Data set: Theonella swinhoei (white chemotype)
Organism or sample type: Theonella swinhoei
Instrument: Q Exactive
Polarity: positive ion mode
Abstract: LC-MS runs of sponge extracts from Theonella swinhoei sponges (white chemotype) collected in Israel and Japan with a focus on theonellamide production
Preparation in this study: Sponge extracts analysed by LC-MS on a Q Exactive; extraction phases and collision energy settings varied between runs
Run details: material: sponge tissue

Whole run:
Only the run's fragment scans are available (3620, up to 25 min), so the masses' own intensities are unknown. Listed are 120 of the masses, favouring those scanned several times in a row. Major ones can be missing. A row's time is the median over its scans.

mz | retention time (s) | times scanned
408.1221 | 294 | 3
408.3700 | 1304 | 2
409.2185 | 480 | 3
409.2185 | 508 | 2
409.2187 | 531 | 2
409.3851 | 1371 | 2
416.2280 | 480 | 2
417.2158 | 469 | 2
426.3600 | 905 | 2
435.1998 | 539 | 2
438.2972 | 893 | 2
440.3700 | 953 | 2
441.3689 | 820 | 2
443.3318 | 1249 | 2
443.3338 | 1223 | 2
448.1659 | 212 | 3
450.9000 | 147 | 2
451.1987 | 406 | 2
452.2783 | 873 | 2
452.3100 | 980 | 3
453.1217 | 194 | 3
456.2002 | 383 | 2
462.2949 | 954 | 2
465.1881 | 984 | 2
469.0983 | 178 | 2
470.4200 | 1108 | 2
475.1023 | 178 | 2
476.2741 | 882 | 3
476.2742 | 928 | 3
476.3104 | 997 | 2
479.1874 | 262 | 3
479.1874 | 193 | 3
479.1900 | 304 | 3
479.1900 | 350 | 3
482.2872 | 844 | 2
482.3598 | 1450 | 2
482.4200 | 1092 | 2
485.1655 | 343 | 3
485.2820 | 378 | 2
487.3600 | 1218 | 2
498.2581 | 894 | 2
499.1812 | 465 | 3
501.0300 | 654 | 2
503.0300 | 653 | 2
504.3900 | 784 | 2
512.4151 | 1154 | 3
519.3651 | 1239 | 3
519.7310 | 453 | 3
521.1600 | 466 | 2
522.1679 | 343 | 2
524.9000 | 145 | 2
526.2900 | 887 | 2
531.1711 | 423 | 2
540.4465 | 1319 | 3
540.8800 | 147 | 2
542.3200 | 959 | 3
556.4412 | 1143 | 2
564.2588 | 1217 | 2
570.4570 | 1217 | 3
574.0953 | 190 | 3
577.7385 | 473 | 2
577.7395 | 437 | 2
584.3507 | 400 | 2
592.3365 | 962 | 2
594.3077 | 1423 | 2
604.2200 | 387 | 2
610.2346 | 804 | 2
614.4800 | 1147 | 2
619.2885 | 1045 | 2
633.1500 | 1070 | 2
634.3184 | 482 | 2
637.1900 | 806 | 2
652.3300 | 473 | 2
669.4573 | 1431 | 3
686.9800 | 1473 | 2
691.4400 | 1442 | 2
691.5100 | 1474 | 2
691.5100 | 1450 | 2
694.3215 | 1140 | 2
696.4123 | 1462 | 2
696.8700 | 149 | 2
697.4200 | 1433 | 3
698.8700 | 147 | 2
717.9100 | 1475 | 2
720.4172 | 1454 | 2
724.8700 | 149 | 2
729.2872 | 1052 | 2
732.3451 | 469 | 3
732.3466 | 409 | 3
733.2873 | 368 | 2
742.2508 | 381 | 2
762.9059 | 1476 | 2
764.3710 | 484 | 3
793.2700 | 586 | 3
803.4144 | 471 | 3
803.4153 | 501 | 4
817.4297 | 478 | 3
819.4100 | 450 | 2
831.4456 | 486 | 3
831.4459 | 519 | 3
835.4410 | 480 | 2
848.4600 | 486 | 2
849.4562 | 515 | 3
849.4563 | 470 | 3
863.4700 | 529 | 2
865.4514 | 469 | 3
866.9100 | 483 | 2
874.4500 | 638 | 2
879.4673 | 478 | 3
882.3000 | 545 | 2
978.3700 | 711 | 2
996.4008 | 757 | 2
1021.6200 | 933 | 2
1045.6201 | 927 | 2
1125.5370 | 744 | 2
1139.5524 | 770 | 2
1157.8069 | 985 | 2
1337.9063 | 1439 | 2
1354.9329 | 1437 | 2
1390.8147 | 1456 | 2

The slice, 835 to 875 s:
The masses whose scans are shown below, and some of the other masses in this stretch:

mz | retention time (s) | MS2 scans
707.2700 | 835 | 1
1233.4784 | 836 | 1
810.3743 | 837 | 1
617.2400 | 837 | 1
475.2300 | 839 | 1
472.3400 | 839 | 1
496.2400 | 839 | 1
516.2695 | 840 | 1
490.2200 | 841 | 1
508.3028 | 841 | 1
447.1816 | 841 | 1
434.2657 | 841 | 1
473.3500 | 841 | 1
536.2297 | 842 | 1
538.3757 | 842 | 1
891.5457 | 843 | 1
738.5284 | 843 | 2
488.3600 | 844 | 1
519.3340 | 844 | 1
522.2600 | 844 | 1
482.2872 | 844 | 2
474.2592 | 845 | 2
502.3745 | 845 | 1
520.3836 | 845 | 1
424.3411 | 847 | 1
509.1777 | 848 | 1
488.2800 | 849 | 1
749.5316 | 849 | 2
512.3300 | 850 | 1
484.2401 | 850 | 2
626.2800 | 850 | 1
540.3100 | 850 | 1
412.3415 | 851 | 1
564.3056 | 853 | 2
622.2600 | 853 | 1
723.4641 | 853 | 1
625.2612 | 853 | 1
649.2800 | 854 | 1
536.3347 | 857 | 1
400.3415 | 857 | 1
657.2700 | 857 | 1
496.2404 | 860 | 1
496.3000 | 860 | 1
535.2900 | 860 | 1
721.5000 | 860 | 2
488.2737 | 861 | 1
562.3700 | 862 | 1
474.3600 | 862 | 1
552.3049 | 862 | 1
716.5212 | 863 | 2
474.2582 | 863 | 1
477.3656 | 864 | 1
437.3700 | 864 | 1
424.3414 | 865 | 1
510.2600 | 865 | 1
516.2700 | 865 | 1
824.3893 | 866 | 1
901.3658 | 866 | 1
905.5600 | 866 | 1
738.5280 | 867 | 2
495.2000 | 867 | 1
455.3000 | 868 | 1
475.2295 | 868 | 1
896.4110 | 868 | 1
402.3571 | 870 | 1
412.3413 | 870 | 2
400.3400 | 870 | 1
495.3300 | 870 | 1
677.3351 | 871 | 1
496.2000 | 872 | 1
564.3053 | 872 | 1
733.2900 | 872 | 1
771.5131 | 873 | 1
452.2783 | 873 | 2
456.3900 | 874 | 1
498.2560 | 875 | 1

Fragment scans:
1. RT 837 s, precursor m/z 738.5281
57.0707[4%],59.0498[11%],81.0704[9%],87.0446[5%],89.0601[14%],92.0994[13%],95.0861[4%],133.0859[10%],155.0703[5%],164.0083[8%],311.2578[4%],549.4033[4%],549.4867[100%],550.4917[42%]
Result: Lipid: PG 32:1 (C38H73O10P, [M+NH4]+).
Assigned peaks:
- 59.0498: C3H7O+
- 81.0704: C6H9+
- 87.0446: C4H7O2+
- 95.0861: C7H11+
- 155.0703: C8H11O3+

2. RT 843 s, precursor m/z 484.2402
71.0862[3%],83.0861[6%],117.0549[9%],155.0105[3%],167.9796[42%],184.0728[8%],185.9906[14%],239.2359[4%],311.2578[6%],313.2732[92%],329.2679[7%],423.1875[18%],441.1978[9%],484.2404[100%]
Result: Small ions: 117.0549 C5H9O3+, 83.0861 C6H11+.

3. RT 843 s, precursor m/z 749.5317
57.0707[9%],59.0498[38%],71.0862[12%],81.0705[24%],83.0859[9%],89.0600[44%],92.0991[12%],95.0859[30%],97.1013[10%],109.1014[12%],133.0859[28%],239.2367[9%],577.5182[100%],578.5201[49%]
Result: Small ions: 133.0859 C6H13O3+, 109.1014 C8H13+, 97.1013 C7H13+, 95.0859 C7H11+, 89.0600 C4H9O2+, 83.0859 C6H11+, 81.0705 C6H9+, 71.0862 C5H11+, 59.0498 C3H7O+.

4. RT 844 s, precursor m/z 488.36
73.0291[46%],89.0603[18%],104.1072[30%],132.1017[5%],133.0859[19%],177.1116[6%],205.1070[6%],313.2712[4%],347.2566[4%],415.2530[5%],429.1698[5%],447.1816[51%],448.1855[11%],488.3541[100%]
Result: Small ions: 133.0859 C6H13O3+, 104.1072 C5H14NO+, 89.0603 C4H9O2+, 73.0291 C3H5O2+.

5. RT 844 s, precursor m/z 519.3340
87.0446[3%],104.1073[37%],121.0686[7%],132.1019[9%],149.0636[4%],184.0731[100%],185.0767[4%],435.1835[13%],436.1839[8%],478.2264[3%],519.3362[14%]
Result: Small ions: 132.1019 C6H14NO2+, 104.1073 C5H14NO+.

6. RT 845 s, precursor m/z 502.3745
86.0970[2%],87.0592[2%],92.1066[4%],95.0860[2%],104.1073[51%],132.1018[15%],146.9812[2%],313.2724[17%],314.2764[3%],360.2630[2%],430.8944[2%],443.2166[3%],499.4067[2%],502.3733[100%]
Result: Small ions: 132.1018 C6H14NO2+, 104.1073 C5H14NO+.

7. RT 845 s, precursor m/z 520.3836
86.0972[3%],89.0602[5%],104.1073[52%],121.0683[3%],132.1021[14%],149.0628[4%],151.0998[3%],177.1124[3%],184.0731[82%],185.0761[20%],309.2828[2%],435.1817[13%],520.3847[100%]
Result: Small ions: 132.1021 C6H14NO2+, 104.1073 C5H14NO+, 89.0602 C4H9O2+.

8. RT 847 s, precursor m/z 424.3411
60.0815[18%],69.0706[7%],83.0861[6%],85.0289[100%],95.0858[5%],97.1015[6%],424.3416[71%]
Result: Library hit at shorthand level: CAR 18:2 | C25H45NO4 | [M+H]+.
Assigned peaks:
- 60.0815: C3H10N+
- 69.0706: C5H9+
- 83.0861: C6H11+
- 85.0289: C4H5O2+
- 95.0858: C7H11+
- 97.1015: C7H13+
- 424.3416: C25H46NO4+ (precursor)

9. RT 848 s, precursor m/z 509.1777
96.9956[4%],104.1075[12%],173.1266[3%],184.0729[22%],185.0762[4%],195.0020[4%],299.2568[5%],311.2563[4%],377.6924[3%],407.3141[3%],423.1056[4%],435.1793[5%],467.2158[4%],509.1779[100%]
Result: Small ions: 104.1075 C5H14NO+.

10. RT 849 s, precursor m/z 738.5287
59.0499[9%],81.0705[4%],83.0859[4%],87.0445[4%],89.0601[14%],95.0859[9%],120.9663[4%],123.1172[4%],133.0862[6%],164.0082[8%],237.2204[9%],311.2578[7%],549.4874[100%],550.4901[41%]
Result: Level 3: PG 32:1 | C38H73O10P | [M+NH4]+. Sum composition; the individual chains are not resolved.
Assigned peaks:
- 59.0499: C3H7O+
- 87.0445: C4H7O2+
- 95.0859: C7H11+
- 311.2578: C19H35O3+
- 549.4874: C35H65O4+

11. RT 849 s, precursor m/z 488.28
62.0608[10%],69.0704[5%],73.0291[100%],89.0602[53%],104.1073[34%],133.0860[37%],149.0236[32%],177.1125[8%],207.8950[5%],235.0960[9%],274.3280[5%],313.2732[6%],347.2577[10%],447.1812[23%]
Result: Small ions: 133.0860 C6H13O3+, 104.1073 C5H14NO+, 89.0602 C4H9O2+, 73.0291 C3H5O2+, 69.0704 C5H9+.

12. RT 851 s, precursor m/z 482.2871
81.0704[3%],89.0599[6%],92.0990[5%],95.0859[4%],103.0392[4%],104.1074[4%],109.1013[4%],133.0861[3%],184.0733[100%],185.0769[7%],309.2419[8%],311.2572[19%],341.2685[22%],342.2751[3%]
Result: Small ions: 89.0599 C4H9O2+.

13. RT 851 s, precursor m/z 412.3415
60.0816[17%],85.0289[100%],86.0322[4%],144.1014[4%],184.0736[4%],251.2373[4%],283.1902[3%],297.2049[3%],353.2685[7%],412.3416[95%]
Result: acylcarnitine; CAR 17:1; C24H45NO4; [M+H]+. Double-bond position and branching are not determined.
Assigned peaks:
- 60.0816: C3H10N+
- 85.0289: C4H5O2+
- 251.2373: C17H31O+
- 353.2685: C21H37O4+
- 412.3416: C24H46NO4+ (precursor)

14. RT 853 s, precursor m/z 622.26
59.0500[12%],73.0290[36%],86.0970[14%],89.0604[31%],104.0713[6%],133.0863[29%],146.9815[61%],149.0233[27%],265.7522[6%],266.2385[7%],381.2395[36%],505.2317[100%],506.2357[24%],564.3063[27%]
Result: Small ions: 149.0233 C8H5O3+, 133.0863 C6H13O3+, 104.0713 C4H10NO2+, 89.0604 C4H9O2+, 86.0970 C5H12N+, 73.0290 C3H5O2+.

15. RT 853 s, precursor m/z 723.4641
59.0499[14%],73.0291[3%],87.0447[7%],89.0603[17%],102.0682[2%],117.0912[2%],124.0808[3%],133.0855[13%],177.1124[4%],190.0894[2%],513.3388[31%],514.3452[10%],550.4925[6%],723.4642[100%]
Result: Small ions: 117.0912 C6H13O2+, 89.0603 C4H9O2+, 87.0447 C4H7O2+, 73.0291 C3H5O2+.

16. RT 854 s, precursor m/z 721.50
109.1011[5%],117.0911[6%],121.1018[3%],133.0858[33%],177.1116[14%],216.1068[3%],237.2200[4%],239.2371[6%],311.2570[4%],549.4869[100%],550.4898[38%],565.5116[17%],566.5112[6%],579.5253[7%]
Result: Small ions: 133.0858 C6H13O3+, 117.0911 C6H13O2+.

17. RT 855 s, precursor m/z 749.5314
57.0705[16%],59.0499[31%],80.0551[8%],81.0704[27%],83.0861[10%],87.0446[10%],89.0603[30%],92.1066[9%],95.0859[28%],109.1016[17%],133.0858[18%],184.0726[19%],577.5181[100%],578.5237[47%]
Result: Small ions: 109.1016 C8H13+, 95.0859 C7H11+, 89.0603 C4H9O2+, 87.0446 C4H7O2+, 83.0861 C6H11+, 81.0704 C6H9+, 57.0705 C4H9+.

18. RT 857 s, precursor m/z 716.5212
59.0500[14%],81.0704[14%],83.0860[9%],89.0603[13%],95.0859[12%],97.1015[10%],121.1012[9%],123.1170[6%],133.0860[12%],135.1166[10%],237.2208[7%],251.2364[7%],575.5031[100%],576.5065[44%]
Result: Lipid: PE 34:2 (C39H74NO8P, [M+H]+).
Assigned peaks:
- 59.0500: C3H7O+
- 81.0704: C6H9+
- 83.0860: C6H11+
- 95.0859: C7H11+
- 97.1015: C7H13+
- 121.1012: C9H13+
- 123.1170: C9H15+
- 135.1166: C10H15+
- 575.5031: C37H67O4+

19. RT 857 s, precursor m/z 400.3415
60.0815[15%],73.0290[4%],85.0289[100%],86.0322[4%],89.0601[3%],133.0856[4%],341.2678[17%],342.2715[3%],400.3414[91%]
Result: Level 3: CAR 16:0 | C23H45NO4 | [M+H]+.
Assigned peaks:
- 60.0815: C3H10N+
- 85.0289: C4H5O2+
- 400.3414: C23H46NO4+ (precursor)

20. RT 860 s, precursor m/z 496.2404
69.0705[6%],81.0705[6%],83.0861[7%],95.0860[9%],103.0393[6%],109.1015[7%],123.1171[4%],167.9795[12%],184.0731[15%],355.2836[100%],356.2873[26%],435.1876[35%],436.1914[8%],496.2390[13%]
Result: Small ions: 109.1015 C8H13+, 103.0393 C4H7O3+, 95.0860 C7H11+, 83.0861 C6H11+, 81.0705 C6H9+, 69.0705 C5H9+.

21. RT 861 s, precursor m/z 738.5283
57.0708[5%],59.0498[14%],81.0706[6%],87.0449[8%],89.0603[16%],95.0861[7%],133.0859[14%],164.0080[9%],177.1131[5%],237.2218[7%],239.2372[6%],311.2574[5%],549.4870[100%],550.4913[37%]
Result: Level 3: PG 32:1 | C38H73O10P | [M+NH4]+. Sum composition; the individual chains are not resolved.
Assigned peaks:
- 57.0708: C4H9+
- 59.0498: C3H7O+
- 81.0706: C6H9+
- 87.0449: C4H7O2+
- 95.0861: C7H11+
- 237.2218: C16H29O+
- 239.2372: C16H31O+

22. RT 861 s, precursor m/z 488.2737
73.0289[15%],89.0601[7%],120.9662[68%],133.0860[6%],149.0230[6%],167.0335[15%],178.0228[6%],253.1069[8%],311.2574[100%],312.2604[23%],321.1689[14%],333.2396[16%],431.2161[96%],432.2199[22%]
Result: Small ions: 133.0860 C6H13O3+, 89.0601 C4H9O2+, 73.0289 C3H5O2+.

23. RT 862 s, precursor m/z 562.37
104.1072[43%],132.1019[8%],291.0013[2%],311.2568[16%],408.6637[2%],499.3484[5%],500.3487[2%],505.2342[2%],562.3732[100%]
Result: Small ions: 132.1019 C6H14NO2+, 104.1072 C5H14NO+.

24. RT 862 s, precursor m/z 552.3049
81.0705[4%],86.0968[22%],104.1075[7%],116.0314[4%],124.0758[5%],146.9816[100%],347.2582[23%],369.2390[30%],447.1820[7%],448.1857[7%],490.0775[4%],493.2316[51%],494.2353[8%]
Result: Small ions: 104.1075 C5H14NO+, 86.0968 C5H12N+.

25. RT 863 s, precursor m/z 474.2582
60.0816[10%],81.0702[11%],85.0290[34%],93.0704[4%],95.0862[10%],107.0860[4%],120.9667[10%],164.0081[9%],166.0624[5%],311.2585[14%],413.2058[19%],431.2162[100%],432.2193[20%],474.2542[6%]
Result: Small ions: 95.0862 C7H11+, 85.0290 C4H5O2+, 81.0702 C6H9+.

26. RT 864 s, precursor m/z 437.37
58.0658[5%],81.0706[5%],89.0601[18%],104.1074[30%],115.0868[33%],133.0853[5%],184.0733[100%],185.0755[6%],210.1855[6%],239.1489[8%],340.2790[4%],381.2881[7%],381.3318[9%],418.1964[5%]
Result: Small ions: 115.0868 C5H11N2O+, 104.1074 C5H14NO+, 89.0601 C4H9O2+, 81.0706 C6H9+, 58.0658 C3H8N+.

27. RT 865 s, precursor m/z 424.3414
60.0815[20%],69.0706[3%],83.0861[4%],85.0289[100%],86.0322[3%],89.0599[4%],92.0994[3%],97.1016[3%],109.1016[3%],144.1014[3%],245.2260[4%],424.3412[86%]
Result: CAR 18:2, C25H45NO4, [M+H]+ (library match). Double-bond position and branching are not determined.
Assigned peaks:
- 60.0815: C3H10N+
- 69.0706: C5H9+
- 83.0861: C6H11+
- 85.0289: C4H5O2+
- 97.1016: C7H13+
- 109.1016: C8H13+
- 144.1014: C7H14NO2+
- 424.3412: C25H46NO4+ (precursor)

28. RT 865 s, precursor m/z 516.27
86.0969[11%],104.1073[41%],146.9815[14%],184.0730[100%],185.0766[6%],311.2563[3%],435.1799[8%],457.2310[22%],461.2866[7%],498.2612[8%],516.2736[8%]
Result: Small ions: 104.1073 C5H14NO+, 86.0969 C5H12N+.

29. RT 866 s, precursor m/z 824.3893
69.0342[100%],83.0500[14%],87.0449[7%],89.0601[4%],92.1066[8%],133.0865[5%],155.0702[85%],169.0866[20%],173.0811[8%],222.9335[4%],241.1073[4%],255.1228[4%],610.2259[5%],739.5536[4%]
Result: Small ions: 169.0866 C9H13O3+, 133.0865 C6H13O3+, 69.0342 C4H5O+.

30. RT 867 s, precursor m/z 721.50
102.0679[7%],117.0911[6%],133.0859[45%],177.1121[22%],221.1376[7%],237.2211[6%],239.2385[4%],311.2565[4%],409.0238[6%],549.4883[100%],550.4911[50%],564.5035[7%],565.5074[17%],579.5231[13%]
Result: Small ions: 133.0859 C6H13O3+, 117.0911 C6H13O2+.

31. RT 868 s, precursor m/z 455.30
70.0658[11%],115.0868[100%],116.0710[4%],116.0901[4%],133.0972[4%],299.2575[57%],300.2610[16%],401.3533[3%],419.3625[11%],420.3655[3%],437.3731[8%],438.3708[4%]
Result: Small ions: 115.0868 C5H11N2O+, 70.0658 C4H8N+.

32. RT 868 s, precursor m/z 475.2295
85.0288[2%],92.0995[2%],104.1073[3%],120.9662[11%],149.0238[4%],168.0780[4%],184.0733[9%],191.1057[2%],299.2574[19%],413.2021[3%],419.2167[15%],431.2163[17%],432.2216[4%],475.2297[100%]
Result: Small ions: 104.1073 C5H14NO+, 85.0288 C4H5O2+.

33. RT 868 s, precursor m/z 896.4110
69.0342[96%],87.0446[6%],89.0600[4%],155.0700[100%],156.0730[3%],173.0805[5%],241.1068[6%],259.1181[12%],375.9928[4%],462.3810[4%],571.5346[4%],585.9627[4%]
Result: Small ions: 87.0446 C4H7O2+, 69.0342 C4H5O+.

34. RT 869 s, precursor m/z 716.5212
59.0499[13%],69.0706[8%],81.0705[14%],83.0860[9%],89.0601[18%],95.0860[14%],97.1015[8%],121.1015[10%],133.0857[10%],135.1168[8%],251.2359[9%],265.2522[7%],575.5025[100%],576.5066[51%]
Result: PE 34:2, C39H74NO8P, [M+H]+; phosphatidylethanolamine by its class-specific fragments. Sum composition; the individual chains are not resolved.
Assigned peaks:
- 59.0499: C3H7O+
- 69.0706: C5H9+
- 81.0705: C6H9+
- 83.0860: C6H11+
- 95.0860: C7H11+
- 97.1015: C7H13+
- 121.1015: C9H13+
- 135.1168: C10H15+

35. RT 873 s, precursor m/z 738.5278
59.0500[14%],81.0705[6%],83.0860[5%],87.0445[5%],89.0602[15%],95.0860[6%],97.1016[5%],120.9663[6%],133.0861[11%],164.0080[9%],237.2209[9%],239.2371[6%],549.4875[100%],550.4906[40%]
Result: Level 3: PG 32:1 | C38H73O10P | [M+NH4]+.
Assigned peaks:
- 59.0500: C3H7O+
- 81.0705: C6H9+
- 83.0860: C6H11+
- 87.0445: C4H7O2+
- 95.0860: C7H11+
- 97.1016: C7H13+
- 239.2371: C16H31O+
- 549.4875: C35H65O4+

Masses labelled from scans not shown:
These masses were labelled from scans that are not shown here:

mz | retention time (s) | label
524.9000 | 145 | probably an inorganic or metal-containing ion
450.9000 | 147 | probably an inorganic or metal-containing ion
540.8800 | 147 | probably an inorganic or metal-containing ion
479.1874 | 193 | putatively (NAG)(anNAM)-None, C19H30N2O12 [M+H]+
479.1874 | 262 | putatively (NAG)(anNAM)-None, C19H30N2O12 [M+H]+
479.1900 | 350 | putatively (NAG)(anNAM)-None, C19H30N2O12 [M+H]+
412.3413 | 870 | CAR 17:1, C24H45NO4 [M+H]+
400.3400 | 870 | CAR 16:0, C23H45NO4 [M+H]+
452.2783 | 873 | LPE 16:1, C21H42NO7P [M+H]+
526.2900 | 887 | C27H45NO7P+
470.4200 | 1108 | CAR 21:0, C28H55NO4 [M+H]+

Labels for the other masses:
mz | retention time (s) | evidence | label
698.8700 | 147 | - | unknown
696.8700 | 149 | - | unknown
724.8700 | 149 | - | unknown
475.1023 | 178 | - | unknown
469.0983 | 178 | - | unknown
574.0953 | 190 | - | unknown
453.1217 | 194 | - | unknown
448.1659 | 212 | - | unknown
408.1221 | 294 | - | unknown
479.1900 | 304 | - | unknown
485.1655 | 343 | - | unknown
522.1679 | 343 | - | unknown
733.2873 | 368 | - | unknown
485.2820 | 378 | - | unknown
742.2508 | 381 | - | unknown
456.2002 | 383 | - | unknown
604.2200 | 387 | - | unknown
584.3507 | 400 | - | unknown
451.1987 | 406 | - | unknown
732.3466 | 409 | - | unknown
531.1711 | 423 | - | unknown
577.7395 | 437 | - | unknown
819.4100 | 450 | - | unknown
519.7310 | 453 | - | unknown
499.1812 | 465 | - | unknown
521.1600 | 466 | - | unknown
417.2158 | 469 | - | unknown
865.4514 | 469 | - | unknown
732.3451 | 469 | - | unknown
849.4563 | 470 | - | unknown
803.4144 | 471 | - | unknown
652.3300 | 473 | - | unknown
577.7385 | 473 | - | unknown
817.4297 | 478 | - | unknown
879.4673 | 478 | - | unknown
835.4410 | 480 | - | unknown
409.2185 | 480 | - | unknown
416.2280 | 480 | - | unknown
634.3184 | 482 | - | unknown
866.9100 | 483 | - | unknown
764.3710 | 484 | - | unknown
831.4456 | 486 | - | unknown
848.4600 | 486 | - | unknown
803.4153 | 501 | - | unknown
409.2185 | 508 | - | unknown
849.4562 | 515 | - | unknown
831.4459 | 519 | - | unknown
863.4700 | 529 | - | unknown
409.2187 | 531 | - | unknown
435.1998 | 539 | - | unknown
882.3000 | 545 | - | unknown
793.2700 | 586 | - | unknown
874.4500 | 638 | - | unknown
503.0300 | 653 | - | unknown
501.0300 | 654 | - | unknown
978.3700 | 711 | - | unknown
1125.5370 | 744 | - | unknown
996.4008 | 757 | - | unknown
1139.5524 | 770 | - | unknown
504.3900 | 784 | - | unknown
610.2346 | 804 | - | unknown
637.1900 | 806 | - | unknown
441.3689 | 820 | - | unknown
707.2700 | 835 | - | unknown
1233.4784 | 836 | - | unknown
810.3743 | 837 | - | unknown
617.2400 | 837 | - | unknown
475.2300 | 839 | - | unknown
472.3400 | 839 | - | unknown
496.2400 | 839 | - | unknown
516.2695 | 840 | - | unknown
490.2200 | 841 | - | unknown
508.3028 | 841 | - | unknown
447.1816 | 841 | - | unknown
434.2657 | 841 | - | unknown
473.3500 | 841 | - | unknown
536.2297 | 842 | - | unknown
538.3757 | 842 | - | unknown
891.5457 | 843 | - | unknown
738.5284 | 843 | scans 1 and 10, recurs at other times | PG 32:1 or its isomer BMP, C38H73O10P [M+NH4]+ (perhaps background, or a peak's tail)
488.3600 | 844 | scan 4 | unknown
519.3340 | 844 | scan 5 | unknown
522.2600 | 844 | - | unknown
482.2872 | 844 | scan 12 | unknown
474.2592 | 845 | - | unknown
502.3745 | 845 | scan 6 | unknown
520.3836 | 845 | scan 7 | unknown
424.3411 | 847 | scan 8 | putatively CAR 18:2, C25H45NO4 [M+H]+
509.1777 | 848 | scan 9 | unknown
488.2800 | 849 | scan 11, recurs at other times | unknown (perhaps background, or a peak's tail)
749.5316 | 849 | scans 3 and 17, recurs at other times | unknown (perhaps background, or a peak's tail)
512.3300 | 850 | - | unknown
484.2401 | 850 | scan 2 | unknown
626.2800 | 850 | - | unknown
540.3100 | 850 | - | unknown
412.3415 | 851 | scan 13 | CAR 17:1, C24H45NO4 [M+H]+
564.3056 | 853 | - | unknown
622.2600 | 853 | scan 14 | unknown
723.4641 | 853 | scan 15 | unknown
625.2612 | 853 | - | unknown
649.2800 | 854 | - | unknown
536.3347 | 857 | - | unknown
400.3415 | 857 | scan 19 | CAR 16:0, C23H45NO4 [M+H]+
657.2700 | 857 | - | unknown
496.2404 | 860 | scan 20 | unknown
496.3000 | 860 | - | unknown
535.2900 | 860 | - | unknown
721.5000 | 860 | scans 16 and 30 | unknown
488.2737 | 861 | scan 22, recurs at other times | unknown (perhaps background, or a peak's tail)
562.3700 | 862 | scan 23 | unknown
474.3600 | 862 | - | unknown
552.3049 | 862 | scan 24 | unknown
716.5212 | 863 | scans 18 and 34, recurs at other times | PE 34:2, C39H74NO8P [M+H]+ (perhaps background, or a peak's tail)
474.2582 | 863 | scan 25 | unknown
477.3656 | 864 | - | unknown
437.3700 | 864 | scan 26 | unknown
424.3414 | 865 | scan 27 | putatively CAR 18:2, C25H45NO4 [M+H]+
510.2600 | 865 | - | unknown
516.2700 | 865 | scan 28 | unknown
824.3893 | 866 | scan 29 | unknown
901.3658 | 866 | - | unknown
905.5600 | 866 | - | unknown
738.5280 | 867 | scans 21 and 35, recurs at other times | PG 32:1 or its isomer BMP, C38H73O10P [M+NH4]+ (perhaps background, or a peak's tail)
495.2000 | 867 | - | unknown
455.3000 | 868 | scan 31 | unknown
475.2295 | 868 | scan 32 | unknown
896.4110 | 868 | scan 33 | unknown
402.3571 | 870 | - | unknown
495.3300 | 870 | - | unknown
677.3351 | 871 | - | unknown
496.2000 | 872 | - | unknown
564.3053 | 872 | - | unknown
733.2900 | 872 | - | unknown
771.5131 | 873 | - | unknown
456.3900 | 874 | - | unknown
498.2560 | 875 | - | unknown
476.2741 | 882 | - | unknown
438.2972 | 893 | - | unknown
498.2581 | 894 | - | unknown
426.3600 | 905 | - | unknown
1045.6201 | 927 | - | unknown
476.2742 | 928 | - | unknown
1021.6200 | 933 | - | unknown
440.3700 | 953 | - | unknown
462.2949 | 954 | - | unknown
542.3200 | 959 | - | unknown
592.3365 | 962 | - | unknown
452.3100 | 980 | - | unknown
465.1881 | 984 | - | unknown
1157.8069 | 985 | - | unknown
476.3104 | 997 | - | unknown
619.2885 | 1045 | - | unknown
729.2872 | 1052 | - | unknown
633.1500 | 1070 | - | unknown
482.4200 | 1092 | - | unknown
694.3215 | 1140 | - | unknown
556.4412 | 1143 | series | probably an ethoxylated polymer, one of a series 44.026 Da apart in neutral mass
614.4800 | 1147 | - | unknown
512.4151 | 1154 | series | probably an ethoxylated polymer, one of a series 44.026 Da apart in neutral mass
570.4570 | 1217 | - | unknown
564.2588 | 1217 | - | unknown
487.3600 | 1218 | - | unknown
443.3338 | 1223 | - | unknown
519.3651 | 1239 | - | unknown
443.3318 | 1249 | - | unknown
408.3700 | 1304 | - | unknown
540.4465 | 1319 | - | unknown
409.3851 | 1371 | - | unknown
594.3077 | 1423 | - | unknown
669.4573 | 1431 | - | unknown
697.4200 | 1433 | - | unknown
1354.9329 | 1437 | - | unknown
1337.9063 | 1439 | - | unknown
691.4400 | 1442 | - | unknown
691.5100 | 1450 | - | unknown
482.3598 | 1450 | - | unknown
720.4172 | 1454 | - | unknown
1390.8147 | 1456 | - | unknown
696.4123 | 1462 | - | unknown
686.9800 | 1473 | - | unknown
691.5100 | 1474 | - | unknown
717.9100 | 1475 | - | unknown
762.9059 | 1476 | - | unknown